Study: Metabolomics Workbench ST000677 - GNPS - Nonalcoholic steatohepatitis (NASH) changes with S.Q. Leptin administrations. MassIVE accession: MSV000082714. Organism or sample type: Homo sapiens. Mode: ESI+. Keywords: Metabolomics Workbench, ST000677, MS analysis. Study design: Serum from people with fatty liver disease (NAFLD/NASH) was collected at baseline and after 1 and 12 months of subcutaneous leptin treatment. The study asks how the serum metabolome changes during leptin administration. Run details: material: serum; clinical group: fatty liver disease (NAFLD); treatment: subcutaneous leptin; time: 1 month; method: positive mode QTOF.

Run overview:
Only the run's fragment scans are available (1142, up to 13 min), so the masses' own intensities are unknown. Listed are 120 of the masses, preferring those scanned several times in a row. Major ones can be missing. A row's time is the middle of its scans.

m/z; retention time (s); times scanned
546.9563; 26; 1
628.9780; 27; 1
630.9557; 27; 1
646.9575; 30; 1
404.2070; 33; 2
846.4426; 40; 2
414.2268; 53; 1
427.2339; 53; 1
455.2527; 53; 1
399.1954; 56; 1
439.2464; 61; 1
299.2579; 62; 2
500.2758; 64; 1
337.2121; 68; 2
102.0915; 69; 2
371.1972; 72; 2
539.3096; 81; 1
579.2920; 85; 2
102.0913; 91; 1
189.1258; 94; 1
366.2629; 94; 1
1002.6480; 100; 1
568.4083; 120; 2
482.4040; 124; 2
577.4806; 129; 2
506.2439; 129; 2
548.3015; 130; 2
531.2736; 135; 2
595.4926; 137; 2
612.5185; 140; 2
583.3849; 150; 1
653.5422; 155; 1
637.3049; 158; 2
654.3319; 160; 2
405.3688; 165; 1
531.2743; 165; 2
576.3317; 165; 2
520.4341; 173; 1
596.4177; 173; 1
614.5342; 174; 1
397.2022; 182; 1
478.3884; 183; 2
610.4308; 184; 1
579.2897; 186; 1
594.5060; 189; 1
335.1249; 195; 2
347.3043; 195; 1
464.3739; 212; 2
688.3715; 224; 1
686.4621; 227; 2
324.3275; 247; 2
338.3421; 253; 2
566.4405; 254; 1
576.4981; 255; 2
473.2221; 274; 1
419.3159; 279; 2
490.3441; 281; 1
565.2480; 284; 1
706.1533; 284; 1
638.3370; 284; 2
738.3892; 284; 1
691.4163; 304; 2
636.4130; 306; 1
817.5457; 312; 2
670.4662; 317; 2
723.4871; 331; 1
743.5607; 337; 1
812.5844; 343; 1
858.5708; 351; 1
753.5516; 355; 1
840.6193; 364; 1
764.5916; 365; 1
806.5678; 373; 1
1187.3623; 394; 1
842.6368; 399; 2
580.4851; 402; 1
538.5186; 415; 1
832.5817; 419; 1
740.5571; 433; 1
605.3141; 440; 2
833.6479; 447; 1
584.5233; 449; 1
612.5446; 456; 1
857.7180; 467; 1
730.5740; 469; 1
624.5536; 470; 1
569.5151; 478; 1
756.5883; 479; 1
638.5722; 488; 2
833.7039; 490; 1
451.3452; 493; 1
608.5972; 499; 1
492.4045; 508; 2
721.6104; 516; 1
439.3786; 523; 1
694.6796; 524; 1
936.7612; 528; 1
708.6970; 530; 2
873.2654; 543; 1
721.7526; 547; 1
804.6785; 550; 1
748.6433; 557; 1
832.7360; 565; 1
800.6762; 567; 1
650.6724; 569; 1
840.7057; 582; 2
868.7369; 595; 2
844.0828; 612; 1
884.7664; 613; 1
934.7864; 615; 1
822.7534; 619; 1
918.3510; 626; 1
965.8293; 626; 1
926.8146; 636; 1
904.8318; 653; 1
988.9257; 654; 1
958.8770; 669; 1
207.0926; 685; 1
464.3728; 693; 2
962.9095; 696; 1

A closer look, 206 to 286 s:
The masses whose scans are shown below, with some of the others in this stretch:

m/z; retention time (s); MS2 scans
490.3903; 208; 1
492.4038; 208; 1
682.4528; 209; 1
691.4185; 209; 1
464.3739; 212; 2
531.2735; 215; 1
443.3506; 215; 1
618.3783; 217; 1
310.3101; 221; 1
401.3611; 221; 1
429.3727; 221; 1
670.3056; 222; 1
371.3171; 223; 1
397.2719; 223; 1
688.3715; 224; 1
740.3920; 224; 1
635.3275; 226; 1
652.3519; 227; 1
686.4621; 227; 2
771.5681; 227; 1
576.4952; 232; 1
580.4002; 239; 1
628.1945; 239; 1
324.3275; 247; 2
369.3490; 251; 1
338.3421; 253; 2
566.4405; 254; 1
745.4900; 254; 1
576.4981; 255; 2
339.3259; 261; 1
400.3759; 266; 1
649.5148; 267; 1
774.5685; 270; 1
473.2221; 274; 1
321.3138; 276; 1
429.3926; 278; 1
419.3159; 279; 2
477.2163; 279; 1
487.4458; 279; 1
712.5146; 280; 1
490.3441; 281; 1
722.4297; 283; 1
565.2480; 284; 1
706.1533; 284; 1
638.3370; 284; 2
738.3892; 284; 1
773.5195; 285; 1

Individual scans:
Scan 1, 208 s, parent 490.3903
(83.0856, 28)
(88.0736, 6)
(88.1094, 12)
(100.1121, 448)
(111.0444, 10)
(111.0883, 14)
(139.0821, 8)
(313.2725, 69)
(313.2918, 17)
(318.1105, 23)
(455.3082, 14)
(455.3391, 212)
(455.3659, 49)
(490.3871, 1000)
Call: Fragment formulas: 313.2725 C19H37O3+, 100.1121 C6H14N+, 83.0856 C6H11+. C30H52NO4+; most likely C30H51NO4 as [M+H]+. No structure assigned. Confidence 0.73.

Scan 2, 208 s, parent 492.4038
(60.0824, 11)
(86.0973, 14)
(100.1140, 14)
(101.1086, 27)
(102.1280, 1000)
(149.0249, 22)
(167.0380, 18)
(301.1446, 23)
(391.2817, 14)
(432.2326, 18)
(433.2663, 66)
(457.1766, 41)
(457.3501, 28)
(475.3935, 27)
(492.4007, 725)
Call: Tentative formulas, best first: C30H54NO4+ 0.59. The first would be C30H53NO4 as [M+H]+. Small ions: 102.1280 C6H16N+.

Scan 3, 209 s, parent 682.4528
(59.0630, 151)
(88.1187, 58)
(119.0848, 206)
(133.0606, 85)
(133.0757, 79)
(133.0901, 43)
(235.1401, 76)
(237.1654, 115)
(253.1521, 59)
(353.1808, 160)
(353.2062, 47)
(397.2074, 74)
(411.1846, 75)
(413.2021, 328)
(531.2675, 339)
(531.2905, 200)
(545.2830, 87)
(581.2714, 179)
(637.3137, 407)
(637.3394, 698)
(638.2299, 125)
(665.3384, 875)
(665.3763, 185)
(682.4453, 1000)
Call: Small ions: 133.0757 C8H9N2+, 119.0848 C9H11+.

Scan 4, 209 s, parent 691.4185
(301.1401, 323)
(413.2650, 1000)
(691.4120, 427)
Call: The ion is C40H60NaO8+. A better scan would help confirm this. Confidence 0.93.

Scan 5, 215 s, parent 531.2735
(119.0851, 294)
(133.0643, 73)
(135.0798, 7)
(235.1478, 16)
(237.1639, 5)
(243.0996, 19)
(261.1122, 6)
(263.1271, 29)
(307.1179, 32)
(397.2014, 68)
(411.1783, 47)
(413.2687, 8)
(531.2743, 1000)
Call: Tentative formulas, best first: C33H39O6+ 0.58; C25H43N2O8S+ 0.12; C26H44O9P+ 0.12. Under C33H39O6+: fragments: 397.2014 C24H29O5+, 133.0643 C9H9O+, 119.0851 C9H11+.

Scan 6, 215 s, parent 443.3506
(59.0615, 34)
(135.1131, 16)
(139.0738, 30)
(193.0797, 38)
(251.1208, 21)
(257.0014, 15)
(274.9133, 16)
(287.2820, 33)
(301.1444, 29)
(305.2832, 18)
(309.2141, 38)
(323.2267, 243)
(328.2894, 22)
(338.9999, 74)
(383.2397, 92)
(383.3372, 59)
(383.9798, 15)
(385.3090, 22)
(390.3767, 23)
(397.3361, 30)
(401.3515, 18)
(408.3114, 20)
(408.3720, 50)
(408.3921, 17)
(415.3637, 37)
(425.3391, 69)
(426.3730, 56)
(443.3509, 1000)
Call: Fragment formulas: 425.3391 C29H45O2+, 385.3090 C26H41O2+, 305.2832 C21H37O+. Ion formula probably C29H47O3+.

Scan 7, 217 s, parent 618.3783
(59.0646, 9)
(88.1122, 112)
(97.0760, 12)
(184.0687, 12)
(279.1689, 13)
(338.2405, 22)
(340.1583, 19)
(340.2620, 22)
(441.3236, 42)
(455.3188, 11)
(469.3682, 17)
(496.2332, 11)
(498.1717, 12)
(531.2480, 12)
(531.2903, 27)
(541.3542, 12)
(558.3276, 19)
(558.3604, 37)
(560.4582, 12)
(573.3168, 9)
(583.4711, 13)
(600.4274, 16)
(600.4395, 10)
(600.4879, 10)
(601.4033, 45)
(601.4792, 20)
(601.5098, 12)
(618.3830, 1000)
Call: Neutral losses: C2H4O2 to 558.3604. Small ions: 97.0760 C5H9N2+, 88.1122 C5H14N+.

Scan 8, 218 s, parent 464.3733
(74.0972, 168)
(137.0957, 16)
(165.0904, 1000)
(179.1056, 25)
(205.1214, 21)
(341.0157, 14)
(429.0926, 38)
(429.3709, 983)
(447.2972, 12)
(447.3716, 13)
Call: Ion formula probably C28H50NO4+. Confidence 0.73. Likely class: Steroids and steroid derivatives. A better scan would help confirm this.

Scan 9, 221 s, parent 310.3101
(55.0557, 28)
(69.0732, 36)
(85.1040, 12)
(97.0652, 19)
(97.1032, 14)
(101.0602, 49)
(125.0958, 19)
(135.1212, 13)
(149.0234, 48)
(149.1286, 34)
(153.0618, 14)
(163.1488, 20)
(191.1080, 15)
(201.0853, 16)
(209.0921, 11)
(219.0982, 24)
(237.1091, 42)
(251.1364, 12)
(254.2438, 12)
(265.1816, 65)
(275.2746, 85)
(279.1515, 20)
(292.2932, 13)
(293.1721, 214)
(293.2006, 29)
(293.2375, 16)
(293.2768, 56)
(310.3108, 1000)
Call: Assigned product ions: 275.2746 C20H35+, 163.1488 C12H19+, 125.0958 C8H13O+, 97.0652 C6H9O+. Ion formula probably C20H40NO+.

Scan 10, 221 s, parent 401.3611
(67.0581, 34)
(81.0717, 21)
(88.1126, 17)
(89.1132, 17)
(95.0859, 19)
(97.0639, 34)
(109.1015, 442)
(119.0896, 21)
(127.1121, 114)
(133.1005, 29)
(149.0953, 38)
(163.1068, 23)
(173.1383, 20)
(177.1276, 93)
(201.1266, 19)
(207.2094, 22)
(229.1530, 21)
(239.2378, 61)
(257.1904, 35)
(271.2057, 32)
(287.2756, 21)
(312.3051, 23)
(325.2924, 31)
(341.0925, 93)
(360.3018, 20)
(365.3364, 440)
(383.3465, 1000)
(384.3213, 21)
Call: Ion formula probably C24H49O4+. Another ion of the same compound would help confirm this.

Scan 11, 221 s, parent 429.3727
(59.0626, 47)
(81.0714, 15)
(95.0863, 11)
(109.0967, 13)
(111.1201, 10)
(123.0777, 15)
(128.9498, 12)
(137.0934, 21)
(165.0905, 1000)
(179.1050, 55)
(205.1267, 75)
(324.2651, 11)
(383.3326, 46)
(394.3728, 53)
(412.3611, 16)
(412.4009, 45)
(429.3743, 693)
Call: Tentative formulas, best first: C29H49O2+ 0.64. Under C29H49O2+: fragments: 383.3326 C27H43O+, 165.0905 C10H13O2+.

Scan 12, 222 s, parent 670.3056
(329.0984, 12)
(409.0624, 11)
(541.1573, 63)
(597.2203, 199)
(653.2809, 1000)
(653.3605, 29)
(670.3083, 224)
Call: Tentative formulas, best first: C32H48NO14+ 0.58. The first would be C32H44O14 as [M+NH4]+. Under C32H48NO14+: assigned ions: 653.2809 C32H45O14+, 597.2203 C28H37O14+, 541.1573 C24H29O14+. Neutral losses: NH3 to 653.2809.

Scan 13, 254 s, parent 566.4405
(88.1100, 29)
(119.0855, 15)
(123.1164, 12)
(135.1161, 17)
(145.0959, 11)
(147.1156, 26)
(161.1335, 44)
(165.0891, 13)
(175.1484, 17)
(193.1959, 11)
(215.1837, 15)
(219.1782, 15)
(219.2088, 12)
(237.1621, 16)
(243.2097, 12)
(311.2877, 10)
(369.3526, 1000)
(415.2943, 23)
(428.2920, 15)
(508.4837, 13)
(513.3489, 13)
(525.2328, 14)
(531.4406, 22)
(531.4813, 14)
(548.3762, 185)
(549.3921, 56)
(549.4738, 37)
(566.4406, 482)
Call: Tentative formulas, best first: C33H60NO6+ 0.35.

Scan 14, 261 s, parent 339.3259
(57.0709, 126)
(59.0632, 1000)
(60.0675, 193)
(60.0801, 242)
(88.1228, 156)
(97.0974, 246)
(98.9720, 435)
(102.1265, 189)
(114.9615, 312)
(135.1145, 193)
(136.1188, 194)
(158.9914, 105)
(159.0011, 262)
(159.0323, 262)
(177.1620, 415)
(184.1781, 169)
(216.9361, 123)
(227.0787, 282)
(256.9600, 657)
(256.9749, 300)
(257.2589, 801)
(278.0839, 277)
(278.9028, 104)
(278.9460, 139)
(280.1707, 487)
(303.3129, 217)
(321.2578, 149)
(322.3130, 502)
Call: Ion formula probably C22H43O2+.

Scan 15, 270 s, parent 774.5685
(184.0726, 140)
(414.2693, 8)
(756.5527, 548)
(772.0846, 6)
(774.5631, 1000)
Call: Assigned ions: 756.5527 C42H79NO8P+, 184.0726 C5H15NO4P+. Probably PC 34:2;O, C42H80NO9P, as [M+H]+. Confidence 0.75.

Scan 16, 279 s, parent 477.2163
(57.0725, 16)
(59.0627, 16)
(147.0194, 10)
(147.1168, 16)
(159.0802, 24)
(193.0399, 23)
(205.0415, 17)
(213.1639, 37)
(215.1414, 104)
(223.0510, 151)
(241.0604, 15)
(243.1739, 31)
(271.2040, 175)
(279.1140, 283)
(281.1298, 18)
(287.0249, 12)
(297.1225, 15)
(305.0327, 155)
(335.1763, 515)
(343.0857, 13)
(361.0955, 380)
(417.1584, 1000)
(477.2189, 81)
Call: Tentative formulas, best first: C31H29N2O3+ 0.27.

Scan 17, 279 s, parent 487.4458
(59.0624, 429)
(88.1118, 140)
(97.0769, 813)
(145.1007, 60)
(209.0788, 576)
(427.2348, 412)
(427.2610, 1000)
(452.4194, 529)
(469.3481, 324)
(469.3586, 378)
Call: Small ions: 145.1007 C11H13+, 97.0769 C5H9N2+, 88.1118 C5H14N+.

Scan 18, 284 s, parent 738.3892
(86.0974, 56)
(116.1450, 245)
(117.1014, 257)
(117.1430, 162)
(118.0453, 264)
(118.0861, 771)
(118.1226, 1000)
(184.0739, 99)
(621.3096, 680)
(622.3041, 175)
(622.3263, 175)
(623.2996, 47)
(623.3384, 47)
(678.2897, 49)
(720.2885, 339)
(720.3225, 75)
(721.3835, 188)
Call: Small ions: 118.1226 C6H16NO+, 118.0861 C5H12NO2+, 117.1014 C5H13N2O+, 86.0974 C5H12N+.

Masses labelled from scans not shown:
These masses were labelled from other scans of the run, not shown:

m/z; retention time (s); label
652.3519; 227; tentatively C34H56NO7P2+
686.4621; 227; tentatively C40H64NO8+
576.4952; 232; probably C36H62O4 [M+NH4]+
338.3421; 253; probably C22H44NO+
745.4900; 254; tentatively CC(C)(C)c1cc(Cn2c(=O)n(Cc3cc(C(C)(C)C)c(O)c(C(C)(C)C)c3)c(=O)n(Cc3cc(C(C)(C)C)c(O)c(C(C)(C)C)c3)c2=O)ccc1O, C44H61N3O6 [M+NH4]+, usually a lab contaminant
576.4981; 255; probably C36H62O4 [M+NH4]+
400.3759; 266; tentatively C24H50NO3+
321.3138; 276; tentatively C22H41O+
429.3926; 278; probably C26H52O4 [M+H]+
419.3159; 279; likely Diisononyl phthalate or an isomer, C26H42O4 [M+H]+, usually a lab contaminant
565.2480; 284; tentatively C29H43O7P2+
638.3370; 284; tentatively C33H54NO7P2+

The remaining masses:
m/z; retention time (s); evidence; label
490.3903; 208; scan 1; probably C30H51NO4 [M+H]+
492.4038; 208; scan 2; unknown
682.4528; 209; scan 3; unknown
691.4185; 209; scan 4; probably C40H60NaO8+
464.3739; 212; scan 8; tentatively C28H50NO4+
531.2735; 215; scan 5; unknown
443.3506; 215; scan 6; tentatively C29H47O3+
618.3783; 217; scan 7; unknown
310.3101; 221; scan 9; tentatively C20H40NO+
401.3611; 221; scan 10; tentatively C24H49O4+
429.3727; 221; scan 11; unknown
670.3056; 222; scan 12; unknown
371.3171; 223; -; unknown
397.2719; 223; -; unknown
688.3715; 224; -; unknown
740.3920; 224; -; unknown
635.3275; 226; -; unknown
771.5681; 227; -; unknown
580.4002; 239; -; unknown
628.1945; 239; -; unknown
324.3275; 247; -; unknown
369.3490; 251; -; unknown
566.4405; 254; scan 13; unknown
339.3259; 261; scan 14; tentatively C22H43O2+
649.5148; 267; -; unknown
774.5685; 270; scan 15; likely PC 34:2;O, C42H80NO9P [M+H]+
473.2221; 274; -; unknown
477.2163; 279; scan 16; unknown
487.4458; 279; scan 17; unknown
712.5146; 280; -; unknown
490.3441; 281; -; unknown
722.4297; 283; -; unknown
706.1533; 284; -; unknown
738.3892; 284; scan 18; unknown
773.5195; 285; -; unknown